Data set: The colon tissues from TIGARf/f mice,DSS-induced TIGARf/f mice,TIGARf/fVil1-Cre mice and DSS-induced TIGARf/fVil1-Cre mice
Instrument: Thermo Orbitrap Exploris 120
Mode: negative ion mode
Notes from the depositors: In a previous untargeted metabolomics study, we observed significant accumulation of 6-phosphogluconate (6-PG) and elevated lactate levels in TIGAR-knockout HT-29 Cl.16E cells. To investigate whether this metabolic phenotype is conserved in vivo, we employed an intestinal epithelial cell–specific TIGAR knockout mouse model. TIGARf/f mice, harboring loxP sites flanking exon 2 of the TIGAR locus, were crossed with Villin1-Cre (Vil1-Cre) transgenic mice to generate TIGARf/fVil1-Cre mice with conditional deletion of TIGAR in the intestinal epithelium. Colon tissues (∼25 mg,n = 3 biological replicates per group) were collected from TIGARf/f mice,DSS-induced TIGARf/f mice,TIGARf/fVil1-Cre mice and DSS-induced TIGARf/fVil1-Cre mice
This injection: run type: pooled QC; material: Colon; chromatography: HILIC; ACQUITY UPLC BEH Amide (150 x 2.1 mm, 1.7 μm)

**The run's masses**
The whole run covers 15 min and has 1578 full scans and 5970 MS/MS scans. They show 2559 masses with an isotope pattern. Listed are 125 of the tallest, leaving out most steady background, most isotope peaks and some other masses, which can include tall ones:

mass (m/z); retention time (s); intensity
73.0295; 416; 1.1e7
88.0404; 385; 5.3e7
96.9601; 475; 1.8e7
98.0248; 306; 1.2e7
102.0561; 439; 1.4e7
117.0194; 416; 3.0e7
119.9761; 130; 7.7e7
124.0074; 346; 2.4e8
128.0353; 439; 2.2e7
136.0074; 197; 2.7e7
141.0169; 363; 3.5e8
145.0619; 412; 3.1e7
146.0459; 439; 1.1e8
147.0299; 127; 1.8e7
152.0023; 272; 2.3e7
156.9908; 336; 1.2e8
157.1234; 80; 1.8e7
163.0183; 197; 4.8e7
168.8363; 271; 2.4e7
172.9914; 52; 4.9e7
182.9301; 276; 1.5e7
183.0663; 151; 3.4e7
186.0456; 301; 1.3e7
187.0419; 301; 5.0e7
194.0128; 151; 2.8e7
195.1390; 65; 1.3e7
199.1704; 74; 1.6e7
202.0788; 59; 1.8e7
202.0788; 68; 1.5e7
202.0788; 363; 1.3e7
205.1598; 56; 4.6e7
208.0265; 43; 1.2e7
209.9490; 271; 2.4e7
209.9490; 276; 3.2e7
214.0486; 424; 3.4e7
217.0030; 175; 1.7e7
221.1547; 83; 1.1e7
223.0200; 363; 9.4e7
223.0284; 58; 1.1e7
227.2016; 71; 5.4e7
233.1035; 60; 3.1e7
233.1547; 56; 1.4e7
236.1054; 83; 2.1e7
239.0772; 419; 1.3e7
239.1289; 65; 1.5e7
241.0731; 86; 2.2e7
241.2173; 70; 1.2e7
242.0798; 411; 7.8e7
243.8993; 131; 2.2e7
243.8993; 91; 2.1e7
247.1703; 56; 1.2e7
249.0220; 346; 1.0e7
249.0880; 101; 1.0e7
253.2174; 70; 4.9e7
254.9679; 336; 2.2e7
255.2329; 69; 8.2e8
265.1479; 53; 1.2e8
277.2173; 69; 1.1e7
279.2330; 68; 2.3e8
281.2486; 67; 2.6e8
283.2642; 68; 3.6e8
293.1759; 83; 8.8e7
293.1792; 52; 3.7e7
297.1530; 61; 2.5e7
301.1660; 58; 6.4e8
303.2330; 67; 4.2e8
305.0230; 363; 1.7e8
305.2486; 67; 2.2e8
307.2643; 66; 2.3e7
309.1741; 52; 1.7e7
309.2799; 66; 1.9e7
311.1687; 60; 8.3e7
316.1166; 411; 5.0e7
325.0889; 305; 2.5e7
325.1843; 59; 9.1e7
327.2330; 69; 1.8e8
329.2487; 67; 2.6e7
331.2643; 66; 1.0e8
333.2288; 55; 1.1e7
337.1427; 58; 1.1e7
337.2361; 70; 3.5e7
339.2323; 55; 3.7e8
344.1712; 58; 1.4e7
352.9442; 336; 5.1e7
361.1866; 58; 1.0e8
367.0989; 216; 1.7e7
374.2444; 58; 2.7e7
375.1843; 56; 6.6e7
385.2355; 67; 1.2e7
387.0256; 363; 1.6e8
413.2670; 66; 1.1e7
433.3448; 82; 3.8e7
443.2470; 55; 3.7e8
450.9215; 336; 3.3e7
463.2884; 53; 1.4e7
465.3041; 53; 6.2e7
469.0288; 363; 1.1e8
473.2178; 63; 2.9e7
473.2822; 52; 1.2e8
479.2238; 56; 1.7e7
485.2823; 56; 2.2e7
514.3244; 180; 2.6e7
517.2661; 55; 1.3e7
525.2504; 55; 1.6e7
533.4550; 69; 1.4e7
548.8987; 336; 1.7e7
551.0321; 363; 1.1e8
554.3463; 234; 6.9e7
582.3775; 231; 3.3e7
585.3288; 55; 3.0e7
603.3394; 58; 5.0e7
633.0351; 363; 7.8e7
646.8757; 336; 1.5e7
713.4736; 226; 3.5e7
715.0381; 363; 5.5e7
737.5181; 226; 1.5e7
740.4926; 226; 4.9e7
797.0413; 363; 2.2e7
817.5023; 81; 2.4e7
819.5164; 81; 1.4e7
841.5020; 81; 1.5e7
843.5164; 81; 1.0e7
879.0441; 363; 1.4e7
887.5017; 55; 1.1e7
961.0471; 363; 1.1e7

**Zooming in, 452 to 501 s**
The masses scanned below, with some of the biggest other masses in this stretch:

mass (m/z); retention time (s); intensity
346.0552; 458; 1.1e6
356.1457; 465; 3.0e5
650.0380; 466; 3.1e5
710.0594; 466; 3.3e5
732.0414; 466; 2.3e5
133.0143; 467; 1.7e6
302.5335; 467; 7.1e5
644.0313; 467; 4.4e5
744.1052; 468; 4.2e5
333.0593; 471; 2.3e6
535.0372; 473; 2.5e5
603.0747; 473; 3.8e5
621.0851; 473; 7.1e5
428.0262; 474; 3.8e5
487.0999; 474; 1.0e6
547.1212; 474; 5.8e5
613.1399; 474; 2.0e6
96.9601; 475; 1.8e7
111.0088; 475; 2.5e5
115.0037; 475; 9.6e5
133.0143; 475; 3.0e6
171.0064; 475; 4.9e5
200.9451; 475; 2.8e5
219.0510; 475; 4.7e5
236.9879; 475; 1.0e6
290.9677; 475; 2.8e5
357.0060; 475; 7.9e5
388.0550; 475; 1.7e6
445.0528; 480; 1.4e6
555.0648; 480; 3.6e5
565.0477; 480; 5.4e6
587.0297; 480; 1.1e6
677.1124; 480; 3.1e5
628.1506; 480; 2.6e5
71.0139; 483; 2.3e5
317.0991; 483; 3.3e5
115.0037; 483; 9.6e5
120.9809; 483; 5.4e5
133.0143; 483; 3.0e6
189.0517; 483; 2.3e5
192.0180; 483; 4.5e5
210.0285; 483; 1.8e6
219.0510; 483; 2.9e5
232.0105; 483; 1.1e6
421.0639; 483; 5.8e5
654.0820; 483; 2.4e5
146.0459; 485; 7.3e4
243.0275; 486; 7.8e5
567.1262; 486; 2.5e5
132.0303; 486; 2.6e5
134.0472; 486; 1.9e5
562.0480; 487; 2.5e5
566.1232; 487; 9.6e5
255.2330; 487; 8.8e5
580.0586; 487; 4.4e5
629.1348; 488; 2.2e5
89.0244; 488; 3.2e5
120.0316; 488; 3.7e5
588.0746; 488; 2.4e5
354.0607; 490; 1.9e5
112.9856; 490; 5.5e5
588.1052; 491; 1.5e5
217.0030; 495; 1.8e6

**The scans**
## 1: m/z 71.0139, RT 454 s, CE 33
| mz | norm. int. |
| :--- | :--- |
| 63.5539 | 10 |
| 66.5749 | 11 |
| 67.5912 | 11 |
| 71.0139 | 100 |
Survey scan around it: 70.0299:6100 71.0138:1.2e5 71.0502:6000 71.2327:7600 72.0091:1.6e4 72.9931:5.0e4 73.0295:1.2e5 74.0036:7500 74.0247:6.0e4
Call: Tentative composition C3H3O2-. This scan alone may not settle the call.

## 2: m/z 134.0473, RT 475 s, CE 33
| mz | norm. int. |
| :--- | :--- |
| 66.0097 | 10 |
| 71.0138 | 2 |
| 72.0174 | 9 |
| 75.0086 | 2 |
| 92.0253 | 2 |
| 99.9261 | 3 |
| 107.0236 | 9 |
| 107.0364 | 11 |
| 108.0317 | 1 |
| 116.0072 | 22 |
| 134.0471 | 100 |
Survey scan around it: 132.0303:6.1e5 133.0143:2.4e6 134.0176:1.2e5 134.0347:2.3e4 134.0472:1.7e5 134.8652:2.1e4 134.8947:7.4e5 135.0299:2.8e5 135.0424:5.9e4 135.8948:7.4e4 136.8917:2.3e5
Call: Tentative composition C5H4N5-. The call may need more than this one scan.

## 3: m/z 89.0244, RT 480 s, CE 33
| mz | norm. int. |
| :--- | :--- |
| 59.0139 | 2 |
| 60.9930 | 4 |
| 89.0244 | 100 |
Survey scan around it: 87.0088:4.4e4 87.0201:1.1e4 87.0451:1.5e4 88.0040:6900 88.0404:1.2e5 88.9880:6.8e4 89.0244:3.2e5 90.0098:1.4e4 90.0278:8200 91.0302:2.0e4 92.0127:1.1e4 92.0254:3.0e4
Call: Likely formula C3H6O3 ([M-H]-, ion C3H5O3-). (p = 0.97).
Fragment ions: 59.0139 = C2H3O2- (loss of CH2O); 60.9930 = CHO3- (loss of C2H4); 89.0244 = C3H5O3- precursor
Chance of each structure for C3H6O3 [M-H]-: 3-hydroxypropionic acid, O=C(O)CCO (17%); Methoxyacetic acid, COCC(=O)O (7%); Lactic acid, CC(O)C(=O)O (7%); monoethyl carbonate, CCOC(=O)O (5%); Dihydroxyacetone, O=C(CO)CO (5%); something else (59%)

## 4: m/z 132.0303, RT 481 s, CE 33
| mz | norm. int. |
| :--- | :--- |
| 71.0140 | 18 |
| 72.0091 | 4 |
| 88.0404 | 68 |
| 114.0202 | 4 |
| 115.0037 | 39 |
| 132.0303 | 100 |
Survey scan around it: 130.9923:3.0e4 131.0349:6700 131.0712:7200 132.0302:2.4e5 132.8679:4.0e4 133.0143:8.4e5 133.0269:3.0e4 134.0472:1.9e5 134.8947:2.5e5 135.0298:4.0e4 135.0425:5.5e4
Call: Best structure, with high confidence: Aspartic acid, NC(CC(=O)O)C(=O)O (C4H7NO4, [M-H]-). (p = 0.97). Likely class: Carboxylic acids and derivatives.
Fragment ions: 71.0140 = C3H3O2- (loss of CH3NO2); 72.0091 = C2H2NO2- (loss of C2H4O2); 88.0404 = C3H6NO2- (loss of CO2); 114.0202 = C4H4NO3- (loss of H2O); 115.0037 = C4H3O4- (loss of NH3); 132.0303 = C4H6NO4- precursor
Chance of each structure for C4H7NO4 [M-H]-: Aspartic acid, NC(CC(=O)O)C(=O)O (97%); something else (3%)

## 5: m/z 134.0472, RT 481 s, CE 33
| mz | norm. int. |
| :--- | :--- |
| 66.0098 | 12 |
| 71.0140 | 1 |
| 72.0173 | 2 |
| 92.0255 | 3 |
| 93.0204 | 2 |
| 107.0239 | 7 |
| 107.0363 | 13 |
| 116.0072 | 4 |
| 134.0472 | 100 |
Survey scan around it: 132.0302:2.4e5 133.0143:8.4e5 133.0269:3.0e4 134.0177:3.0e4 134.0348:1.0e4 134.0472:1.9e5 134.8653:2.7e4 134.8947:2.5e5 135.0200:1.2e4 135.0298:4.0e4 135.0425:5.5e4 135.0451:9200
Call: Ion formula C5H4N5-; adduct and structure open. (p = 1.00).
Fragment ions: 92.0255 = C4H2N3- (loss of CH2N2); 107.0363 = C4H3N4- (loss of HCN); 134.0472 = C5H4N5- precursor

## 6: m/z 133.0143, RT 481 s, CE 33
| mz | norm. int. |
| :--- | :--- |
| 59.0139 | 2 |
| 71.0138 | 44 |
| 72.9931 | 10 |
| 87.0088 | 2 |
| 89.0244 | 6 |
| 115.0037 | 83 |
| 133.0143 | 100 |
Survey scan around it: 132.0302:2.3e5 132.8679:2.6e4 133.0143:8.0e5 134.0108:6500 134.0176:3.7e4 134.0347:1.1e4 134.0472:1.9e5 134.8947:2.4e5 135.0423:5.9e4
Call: [M-H]- of Malic acid (C4H6O5); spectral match. O=C(O)CC(O)C(=O)O. (Hydroxy acids and derivatives).
Fragment ions: 71.0138 = C3H3O2- (loss of CH2O3); 72.9931 = C2HO3- (loss of C2H4O2); 87.0088 = C3H3O3- (loss of CH2O2); 89.0244 = C3H5O3- (loss of CO2); 115.0037 = C4H3O4- (loss of H2O); 133.0143 = C4H5O5- precursor

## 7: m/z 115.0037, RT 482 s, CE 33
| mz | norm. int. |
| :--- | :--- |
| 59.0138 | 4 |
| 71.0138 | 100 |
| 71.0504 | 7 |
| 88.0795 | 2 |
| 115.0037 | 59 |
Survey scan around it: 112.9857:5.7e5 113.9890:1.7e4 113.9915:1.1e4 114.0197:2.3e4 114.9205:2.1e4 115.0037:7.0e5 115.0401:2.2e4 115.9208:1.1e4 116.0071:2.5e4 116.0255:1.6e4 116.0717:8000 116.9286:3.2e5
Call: Appears at about the same time as scan 6, and together they fit one molecule, C4H6O5, as [M-H]- there and [M-H-H2O]- here. The ion is then C4H3O4-.
Fragment ions: 71.0138 = C3H3O2- (loss of CO2); 115.0037 = C4H3O4- precursor

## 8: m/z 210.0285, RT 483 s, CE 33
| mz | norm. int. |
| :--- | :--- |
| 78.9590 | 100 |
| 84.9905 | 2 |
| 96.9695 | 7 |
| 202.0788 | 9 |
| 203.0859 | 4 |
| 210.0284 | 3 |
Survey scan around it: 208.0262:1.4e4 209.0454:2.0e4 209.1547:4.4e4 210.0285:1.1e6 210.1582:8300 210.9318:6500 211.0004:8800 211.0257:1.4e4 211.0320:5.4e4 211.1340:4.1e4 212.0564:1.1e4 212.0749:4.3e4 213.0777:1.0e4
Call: Likely Phosphocreatine, CN(CC(=O)O)C(=N)NP(=O)(O)O (C4H10N3O5P, [M-H]-). (p = 0.82). Likely class: Carboxylic acids and derivatives.
Fragment ions: 78.9590 = O3P- metaphosphate; 96.9695 = H2O4P- dihydrogen phosphate; 210.0284 = C4H9N3O5P- precursor
Chance of each structure for C4H10N3O5P [M-H]-: Phosphocreatine, CN(CC(=O)O)C(=N)NP(=O)(O)O (82%); something else (18%)

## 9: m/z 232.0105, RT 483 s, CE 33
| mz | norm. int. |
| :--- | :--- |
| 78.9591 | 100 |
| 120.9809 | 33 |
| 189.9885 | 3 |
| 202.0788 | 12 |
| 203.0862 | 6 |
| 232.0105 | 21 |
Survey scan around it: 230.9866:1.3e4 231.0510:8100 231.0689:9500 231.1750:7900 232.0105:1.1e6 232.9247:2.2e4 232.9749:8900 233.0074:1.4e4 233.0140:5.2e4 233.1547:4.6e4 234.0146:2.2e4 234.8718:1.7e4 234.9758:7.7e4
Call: Appears at about the same time as scan 8, and the two masses fit one molecule, C4H10N3O5P, as [M-H]- there and [M+Na-2H]- here. Tentatively Phosphocreatine, CN(CC(=O)O)C(=N)NP(=O)(O)O (C4H10N3O5P, [M+Na-2H]-). (p = 0.61). Likely class: Carboxylic acids and derivatives. This ion alone may not settle the call.
Fragment ions: 78.9591 = O3P-; 232.0105 = C4H8N3NaO5P- precursor

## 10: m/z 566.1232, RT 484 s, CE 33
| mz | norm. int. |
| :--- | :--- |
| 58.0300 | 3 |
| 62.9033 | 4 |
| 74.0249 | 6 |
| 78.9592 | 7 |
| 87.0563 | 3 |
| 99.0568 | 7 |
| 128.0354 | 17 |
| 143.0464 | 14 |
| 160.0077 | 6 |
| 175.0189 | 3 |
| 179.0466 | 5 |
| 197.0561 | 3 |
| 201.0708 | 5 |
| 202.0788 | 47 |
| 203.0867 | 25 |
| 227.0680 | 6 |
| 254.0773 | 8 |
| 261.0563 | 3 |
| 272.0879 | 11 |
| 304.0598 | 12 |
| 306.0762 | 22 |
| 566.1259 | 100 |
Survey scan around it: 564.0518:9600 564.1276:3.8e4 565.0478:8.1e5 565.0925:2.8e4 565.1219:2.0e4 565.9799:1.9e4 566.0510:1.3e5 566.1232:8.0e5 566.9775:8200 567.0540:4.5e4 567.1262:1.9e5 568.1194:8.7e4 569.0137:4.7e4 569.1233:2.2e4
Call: Low-mass fragments fit 143.0464 C5H7N2O3-, 128.0354 C5H6NO3-, 99.0568 C4H7N2O-, 87.0563 C3H7N2O-, 74.0249 C2H4NO2-, 58.0300 C2H4NO-.

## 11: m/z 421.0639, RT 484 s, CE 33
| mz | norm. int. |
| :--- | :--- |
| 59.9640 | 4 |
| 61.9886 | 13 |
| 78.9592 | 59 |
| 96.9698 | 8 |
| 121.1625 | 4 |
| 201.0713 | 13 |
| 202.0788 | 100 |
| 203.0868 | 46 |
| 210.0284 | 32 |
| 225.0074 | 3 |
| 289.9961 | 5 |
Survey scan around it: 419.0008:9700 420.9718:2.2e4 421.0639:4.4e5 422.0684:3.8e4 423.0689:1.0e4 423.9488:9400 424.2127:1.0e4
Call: Appears at about the same time as scan 8, and together they fit one molecule, C4H10N3O5P, as [M-H]- there and [2M-H]- here. The ion is then C8H19N6O10P2-.
Fragment ions: 78.9592 = O3P-; 96.9698 = H2O4P-; 210.0284 = C4H9N3O5P-

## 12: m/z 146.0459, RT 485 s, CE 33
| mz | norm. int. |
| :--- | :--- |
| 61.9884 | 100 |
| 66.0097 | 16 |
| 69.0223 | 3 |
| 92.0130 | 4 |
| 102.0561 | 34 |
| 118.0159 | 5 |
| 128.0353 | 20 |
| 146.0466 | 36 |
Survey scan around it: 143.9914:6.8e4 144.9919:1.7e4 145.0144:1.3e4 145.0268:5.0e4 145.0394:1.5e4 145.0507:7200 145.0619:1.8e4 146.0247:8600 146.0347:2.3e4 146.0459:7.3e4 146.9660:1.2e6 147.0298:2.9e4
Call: Ion formula C5H8NO4-; adduct and structure open. (p = 1.00). Likely class: Carboxylic acids and derivatives.
Fragment ions: 102.0561 = C4H8NO2- (loss of CO2); 128.0353 = C5H6NO3- (loss of H2O); 146.0466 = C5H8NO4- precursor

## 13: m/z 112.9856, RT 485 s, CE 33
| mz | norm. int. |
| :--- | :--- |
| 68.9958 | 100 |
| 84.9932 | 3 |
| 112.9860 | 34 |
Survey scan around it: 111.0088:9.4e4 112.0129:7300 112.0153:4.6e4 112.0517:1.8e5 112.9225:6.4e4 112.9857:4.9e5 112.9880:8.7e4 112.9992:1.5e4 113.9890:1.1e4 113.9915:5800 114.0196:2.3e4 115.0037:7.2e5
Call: Tentatively Trifluoroacetic acid, O=C(O)C(F)(F)F (C2HF3O2, [M-H]-). (p = 0.57). Likely class: Carboxylic acids and derivatives.
Fragment ions: 68.9958 = CF3- (loss of CO2); 112.9860 = C2F3O2- precursor
Chance of each structure for C2HF3O2 [M-H]-: Trifluoroacetic acid, O=C(O)C(F)(F)F (57%); something else (43%)

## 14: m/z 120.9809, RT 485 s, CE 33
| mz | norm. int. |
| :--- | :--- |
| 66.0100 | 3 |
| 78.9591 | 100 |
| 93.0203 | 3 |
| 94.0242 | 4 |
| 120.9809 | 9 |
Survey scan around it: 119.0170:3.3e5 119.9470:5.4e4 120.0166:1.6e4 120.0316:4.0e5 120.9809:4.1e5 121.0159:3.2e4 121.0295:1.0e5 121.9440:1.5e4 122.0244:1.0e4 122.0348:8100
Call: Likely formula CH3N2O3P ([M-H]-, ion CH2N2O3P-). (p = 0.72).
Fragment ions: 78.9591 = O3P- (loss of CH2N2); 120.9809 = CH2N2O3P- precursor
Chance of each structure for CH3N2O3P [M-H]-: (cyanoamino)phosphonic acid, N#CNP(=O)(O)O (46%); diazomethylphosphonic acid, [N-]=[N+]=CP(=O)(O)O (6%); something else (48%)

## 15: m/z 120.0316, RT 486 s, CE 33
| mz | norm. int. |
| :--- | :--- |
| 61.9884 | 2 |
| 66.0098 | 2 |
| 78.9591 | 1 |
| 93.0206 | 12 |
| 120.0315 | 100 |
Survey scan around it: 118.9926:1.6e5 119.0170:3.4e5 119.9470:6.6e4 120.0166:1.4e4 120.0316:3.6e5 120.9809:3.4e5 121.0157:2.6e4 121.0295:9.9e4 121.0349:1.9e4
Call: Ion formula C4H2N5-; adduct and structure open. (p = 1.00)

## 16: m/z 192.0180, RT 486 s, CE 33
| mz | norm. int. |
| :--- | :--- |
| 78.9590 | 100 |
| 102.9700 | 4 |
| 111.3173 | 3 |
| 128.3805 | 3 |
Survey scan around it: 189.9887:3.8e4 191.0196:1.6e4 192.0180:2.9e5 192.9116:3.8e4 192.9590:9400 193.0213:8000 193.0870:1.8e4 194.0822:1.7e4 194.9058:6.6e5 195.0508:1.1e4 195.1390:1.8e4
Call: Likely formula C4H8N3O4P ([M-H]-, ion C4H7N3O4P-). (p = 0.97).
Fragment ions: 78.9590 = O3P-
Chance of each structure for C4H8N3O4P [M-H]-: Phosphocreatinine, CN1CC(=O)NC1=NP(=O)(O)O (21%); something else (79%)

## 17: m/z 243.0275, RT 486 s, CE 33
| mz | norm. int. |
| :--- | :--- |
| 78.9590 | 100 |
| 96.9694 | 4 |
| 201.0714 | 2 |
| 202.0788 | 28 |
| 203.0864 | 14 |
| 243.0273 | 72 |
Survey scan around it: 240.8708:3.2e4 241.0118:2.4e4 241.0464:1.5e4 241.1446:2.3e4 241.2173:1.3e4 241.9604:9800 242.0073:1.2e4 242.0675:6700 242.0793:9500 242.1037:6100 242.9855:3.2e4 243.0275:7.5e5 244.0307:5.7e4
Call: Likely formula C6H13O8P ([M-H]-, ion C6H12O8P-). (p = 0.86).
Fragment ions: 78.9590 = O3P-; 96.9694 = H2O4P-; 243.0273 = C6H12O8P- precursor
Chance of each structure for C6H13O8P [M-H]-: beta-fucose 1-phosphate, CC1OC(OP(=O)(O)O)C(O)C(O)C1O (8%); COC1OC(COP(=O)(O)O)C(O)C1O (6%); O=P(O)(O)OC1CC(O)C(O)C(CO)O1 (5%); O=P(O)(O)OC1C(O)C(O)CC(O)C1O (4%); O=P(O)(O)OC1C(O)CC(O)C(O)C1O (4%); something else (73%)

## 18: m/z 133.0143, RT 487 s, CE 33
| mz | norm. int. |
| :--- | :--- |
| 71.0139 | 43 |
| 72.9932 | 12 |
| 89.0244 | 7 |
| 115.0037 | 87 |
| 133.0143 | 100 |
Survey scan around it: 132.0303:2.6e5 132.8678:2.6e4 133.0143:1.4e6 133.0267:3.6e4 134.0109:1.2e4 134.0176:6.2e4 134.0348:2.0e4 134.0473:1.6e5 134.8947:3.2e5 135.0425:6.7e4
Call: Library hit: Malic acid; C4H6O5; [M-H]-; O=C(O)CC(O)C(=O)O. Compound class: Organic acids and derivatives > Hydroxy acids and derivatives.
Fragment ions: 71.0139 = C3H3O2- (loss of CH2O3); 72.9932 = C2HO3- (loss of C2H4O2); 89.0244 = C3H5O3- (loss of CO2); 115.0037 = C4H3O4- (loss of H2O); 133.0143 = C4H5O5- precursor

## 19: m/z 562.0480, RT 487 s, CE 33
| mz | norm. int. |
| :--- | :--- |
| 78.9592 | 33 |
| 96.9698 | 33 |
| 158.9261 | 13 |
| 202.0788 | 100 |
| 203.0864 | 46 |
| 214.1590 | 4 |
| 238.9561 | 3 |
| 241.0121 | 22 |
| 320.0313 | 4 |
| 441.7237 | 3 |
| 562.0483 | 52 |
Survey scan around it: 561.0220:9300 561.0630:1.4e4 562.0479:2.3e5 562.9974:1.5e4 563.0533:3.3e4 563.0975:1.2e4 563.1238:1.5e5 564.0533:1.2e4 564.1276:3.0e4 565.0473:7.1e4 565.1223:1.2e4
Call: C15H22N3O16P2- fits the precursor's mass; [M-H]- of C15H23N3O16P2. Structure not assigned.
Fragment ions: 78.9592 = O3P-; 96.9698 = H2O4P-; 241.0121 = C6H10O8P-; 562.0483 = C15H22N3O16P2- precursor

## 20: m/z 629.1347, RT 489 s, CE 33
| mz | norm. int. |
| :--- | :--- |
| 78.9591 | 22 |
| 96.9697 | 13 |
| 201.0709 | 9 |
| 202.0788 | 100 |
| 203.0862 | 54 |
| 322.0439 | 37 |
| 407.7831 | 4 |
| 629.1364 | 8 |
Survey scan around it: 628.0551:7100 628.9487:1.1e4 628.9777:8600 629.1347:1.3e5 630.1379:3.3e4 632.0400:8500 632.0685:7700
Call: Likely formula C20H31N4O17P ([M-H]-, ion C20H30N4O17P-). (p = 0.71).
Fragment ions: 78.9591 = O3P-; 96.9697 = H2O4P-; 201.0709 = C16H9-; 322.0439 = C9H13N3O8P-; 629.1364 = C20H30N4O17P- precursor
Chance of each structure for C20H31N4O17P [M-H]-: CMP-N-glycoloyl-beta-neuraminic acid, Nc1ccn(C2OC(COP(=O)(O)OC3(C(=O)O)CC(O)C(NC(=O)CO)C(C(O)C(O)CO)O3)C(O)C2O)c(=O)n1 (39%); Nc1ccn(C2OC(COP(=O)(O)O)C(OC(=O)C3(O)CC(O)C(NC(=O)CO)C(C(O)C(O)CO)O3)C2O)c(=O)n1 (5%); Nc1ccn(C2OC(COP(=O)(O)OCC(O)C(O)C3OC(O)(C(=O)O)CC(O)C3NC(=O)CO)C(O)C2O)c(=O)n1 (4%); something else (52%)

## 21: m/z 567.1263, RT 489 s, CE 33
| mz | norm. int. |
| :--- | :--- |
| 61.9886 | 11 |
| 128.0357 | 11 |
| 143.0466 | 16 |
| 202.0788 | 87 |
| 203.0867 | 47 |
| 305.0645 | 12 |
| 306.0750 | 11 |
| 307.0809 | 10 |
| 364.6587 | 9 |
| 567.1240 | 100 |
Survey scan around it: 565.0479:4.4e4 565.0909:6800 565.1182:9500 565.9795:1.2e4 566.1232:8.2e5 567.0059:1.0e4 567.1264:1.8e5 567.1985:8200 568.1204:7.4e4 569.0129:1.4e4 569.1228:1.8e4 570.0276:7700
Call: Low-mass fragments fit 143.0466 C5H7N2O3-, 128.0357 C5H6NO3-.

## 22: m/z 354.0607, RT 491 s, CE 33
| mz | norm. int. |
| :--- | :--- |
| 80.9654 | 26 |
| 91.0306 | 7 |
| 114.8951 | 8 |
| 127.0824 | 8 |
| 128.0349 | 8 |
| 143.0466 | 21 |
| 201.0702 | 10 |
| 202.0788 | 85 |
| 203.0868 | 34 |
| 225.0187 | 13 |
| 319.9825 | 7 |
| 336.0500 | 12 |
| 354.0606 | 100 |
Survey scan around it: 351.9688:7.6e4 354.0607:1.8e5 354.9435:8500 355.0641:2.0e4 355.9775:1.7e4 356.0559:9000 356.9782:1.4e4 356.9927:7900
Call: Tentatively Glutathionesulfonic acid, NC(CCC(=O)NC(CS(=O)(=O)O)C(=O)NCC(=O)O)C(=O)O or a related isomer (C10H17N3O9S, [M-H]-). (p = 0.66).
Fragment ions: 80.9654 = HO3S-; 91.0306 = C5H3N2-; 128.0349 = C5H6NO3-; 143.0466 = C5H7N2O3-; 201.0702 = C8H13N2O2S-; 225.0187 = C5H9N2O6S-; 336.0500 = C10H14N3O8S- (loss of H2O); 354.0606 = C10H16N3O9S- precursor

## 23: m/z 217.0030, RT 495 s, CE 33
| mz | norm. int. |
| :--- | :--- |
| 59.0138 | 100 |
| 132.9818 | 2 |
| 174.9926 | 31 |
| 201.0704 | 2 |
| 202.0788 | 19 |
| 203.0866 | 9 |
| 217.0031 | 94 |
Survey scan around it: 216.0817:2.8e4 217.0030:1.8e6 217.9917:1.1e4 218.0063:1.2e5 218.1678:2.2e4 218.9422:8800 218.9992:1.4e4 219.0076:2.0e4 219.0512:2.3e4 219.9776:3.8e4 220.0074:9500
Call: Mass differences fit C2H2O to 174.9926. Low-mass fragments fit 59.0138 C2H3O2-. Tentative formulas, best first: C4H11O6P2- 0.13.

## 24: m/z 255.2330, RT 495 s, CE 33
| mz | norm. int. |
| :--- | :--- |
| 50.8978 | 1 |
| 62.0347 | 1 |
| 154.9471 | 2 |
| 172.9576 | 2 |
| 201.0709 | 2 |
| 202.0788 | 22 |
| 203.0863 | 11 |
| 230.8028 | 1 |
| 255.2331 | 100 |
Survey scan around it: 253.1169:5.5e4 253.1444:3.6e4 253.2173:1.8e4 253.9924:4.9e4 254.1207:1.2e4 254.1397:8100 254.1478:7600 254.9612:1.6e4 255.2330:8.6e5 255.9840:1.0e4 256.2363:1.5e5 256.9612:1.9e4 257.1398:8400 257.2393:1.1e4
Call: Likely formula C16H32O2 ([M-H]-, ion C16H31O2-).

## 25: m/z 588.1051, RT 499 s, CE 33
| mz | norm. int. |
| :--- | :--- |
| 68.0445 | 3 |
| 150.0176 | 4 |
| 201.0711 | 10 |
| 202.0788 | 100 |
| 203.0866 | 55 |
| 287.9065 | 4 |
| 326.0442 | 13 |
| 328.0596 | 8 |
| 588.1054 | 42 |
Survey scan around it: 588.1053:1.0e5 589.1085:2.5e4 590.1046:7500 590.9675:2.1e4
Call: Tentative formulas, best first: C20H30NO15S2- 0.41.

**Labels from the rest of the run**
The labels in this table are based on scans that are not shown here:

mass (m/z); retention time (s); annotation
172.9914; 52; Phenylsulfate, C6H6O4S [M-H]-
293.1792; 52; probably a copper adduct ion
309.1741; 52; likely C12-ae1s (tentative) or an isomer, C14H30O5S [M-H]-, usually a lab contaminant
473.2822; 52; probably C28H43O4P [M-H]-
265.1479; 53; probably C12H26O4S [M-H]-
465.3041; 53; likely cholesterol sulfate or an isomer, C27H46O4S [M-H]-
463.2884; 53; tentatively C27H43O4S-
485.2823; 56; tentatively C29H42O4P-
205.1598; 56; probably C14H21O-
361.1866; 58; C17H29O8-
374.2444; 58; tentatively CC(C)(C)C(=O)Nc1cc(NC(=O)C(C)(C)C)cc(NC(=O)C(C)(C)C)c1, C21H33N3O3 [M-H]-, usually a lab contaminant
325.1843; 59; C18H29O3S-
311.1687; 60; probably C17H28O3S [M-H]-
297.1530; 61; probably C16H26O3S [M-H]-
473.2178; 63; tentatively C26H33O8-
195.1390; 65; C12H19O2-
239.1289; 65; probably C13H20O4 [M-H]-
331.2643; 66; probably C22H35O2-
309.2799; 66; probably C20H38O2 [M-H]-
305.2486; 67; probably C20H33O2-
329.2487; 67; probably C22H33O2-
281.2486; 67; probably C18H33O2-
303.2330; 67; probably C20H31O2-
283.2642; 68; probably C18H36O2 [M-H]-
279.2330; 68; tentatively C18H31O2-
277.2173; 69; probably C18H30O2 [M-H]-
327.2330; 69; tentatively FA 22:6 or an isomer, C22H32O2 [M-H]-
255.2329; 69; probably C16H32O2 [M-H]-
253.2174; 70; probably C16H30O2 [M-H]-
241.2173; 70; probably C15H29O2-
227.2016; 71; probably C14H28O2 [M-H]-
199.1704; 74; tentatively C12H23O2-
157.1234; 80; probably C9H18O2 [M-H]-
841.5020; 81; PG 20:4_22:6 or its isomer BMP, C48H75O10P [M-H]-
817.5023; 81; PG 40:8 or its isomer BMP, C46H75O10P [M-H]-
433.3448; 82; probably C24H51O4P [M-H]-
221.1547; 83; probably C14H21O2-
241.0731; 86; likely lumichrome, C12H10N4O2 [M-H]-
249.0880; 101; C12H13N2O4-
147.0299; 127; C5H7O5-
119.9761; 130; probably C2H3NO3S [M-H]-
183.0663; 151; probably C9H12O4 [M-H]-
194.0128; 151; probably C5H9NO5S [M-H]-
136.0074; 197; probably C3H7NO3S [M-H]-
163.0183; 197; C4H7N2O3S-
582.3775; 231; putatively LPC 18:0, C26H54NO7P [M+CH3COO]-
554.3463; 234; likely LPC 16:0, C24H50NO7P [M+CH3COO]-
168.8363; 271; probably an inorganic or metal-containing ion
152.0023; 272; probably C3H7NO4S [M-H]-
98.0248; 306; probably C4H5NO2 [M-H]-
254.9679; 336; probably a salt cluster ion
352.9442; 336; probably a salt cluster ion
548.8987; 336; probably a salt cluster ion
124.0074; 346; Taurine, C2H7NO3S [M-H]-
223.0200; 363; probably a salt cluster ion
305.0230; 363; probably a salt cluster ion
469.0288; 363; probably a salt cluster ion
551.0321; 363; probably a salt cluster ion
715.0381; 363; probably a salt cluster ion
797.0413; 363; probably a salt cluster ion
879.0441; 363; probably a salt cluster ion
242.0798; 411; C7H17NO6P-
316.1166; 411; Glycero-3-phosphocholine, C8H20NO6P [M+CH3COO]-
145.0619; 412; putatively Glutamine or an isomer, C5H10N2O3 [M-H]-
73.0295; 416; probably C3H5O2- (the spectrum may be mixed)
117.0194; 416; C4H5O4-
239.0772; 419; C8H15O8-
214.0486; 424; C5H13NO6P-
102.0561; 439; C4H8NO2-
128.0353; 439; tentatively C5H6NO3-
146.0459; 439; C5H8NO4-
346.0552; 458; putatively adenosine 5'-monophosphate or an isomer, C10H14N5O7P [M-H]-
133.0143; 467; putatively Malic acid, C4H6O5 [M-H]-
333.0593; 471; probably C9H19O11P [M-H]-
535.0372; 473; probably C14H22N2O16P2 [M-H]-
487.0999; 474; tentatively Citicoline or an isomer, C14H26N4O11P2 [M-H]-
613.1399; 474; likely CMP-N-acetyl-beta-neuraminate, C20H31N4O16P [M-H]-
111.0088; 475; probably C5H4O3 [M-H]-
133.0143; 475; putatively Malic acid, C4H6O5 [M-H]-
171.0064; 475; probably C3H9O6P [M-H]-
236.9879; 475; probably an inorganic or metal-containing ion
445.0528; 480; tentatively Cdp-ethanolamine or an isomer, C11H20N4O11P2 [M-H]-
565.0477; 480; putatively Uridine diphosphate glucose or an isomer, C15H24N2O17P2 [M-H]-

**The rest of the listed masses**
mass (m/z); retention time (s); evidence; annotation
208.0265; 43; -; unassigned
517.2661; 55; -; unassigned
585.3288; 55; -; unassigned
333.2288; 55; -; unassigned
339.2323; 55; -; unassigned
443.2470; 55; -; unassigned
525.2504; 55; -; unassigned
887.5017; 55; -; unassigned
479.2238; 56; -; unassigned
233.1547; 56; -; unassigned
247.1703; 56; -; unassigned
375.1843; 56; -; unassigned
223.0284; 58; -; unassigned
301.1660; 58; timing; probably [M-H]- of the molecule that gives 361.1866 (C15H26O6)
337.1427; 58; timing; probably [M+Cl]- of the molecule that gives 361.1866 (C15H26O6)
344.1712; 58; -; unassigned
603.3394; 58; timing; probably [2M-H]- of the molecule that gives 361.1866 (C15H26O6)
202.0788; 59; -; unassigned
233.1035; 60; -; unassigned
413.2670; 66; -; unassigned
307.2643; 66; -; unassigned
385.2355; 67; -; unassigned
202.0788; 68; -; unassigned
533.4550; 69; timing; probably [2M+Na-2H]- of the molecule that gives 255.2329 (C16H32O2)
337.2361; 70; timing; probably [M-H+CH3COONa]- of the molecule that gives 255.2329 (C16H32O2)
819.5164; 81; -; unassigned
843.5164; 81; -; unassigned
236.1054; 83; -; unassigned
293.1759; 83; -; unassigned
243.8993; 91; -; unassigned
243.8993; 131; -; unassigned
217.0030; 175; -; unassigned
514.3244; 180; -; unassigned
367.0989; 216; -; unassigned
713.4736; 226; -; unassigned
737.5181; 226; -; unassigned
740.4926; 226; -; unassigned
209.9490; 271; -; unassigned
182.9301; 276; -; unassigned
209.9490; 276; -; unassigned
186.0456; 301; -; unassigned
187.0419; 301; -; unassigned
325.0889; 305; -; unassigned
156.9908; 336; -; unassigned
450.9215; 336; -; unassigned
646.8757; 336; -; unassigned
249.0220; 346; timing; probably [2M-H]- of the molecule that gives 124.0074 (Taurine)
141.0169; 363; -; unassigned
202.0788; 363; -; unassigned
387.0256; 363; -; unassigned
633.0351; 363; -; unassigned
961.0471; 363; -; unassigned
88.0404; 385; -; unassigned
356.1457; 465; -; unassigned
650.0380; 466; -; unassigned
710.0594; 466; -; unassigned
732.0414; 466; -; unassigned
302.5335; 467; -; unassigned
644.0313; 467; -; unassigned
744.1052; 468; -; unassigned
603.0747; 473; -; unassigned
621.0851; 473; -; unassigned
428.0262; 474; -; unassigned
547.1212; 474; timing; probably [M+CH3COO]- of the molecule that gives 487.0999 (tentatively Citicoline or an isomer)
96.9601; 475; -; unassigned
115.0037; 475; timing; probably [M-H-H2O]- of the molecule that gives 133.0143 (putatively Malic acid)
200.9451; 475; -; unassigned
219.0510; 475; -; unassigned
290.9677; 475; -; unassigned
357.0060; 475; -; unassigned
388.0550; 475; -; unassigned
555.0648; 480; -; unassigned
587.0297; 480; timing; probably [M+Na-2H]- of the molecule that gives 565.0477 (putatively Uridine diphosphate glucose or an isomer)
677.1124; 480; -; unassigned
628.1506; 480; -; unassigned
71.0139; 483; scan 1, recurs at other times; tentatively C3H3O2- (perhaps background, or a peak's tail)
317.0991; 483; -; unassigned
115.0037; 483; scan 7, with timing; probably [M-H-H2O]- of the molecule that gives 133.0143 (putatively Malic acid)
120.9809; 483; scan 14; probably CH3N2O3P [M-H]-
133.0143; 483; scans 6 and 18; putatively Malic acid, C4H6O5 [M-H]-
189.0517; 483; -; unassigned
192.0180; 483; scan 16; probably C4H8N3O4P [M-H]-
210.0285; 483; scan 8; likely Phosphocreatine, C4H10N3O5P [M-H]-
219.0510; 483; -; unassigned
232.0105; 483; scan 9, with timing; probably [M+Na-2H]- of the molecule that gives 210.0285 (likely Phosphocreatine)
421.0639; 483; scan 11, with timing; probably [2M-H]- of the molecule that gives 210.0285 (likely Phosphocreatine)
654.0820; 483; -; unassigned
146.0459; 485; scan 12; C5H8NO4-
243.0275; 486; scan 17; probably C6H13O8P [M-H]-
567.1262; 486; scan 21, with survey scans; probably an isotope peak of 566.1232
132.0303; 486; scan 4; Aspartic acid, C4H7NO4 [M-H]-
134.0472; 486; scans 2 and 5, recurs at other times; tentatively C5H4N5- (perhaps background, or a peak's tail)
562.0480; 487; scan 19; probably C15H23N3O16P2 [M-H]-
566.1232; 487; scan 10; unassigned
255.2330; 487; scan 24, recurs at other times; probably C16H32O2 [M-H]- (perhaps background, or a peak's tail)
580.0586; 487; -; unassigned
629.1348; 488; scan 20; probably C20H31N4O17P [M-H]-
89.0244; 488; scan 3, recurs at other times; probably C3H6O3 [M-H]- (perhaps background, or a peak's tail)
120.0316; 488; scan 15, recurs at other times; C4H2N5- (perhaps background, or a peak's tail)
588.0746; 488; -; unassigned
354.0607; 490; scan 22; tentatively Glutathionesulfonic acid or an isomer, C10H17N3O9S [M-H]-
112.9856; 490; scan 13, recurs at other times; tentatively Trifluoroacetic acid, C2HF3O2 [M-H]-, usually a lab contaminant (perhaps background, or a peak's tail)
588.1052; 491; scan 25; unassigned
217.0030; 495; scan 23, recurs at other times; unassigned (perhaps background, or a peak's tail)

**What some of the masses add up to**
- At 58 s, 4 masses probably come from one molecule, C15H26O6: 361.1866 [M+CH3COO]-, 301.1660 [M-H]-, 337.1427 [M+Cl]- and 603.3394 [2M-H]-.
- At 69 s, 3 masses probably come from one molecule, C16H32O2: 255.2329 [M-H]-, 337.2361 [M-H+CH3COONa]- and 533.4550 [2M+Na-2H]-.
- At 346 s, 2 masses probably come from one molecule, Taurine (C2H7NO3S): 124.0074 [M-H]- and 249.0220 [2M-H]-.
- At 474 s, 2 masses probably come from one molecule, tentatively Citicoline or an isomer (C14H26N4O11P2): 487.0999 [M-H]- and 547.1212 [M+CH3COO]-.
- At 475 s, 2 masses probably come from one molecule, putatively Malic acid (C4H6O5): 133.0143 [M-H]- and 115.0037 [M-H-H2O]-.
- At 480 s, 2 masses probably come from one molecule, putatively Uridine diphosphate glucose or an isomer (C15H24N2O17P2): 565.0477 [M-H]- and 587.0297 [M+Na-2H]-.
- At 483 s, 2 masses probably come from one molecule, putatively Malic acid (C4H6O5): 133.0143 [M-H]- and 115.0037 [M-H-H2O]-.
- At 483 s, 3 masses probably come from one molecule, likely Phosphocreatine (C4H10N3O5P): 210.0285 [M-H]-, 232.0105 [M+Na-2H]- and 421.0639 [2M-H]-.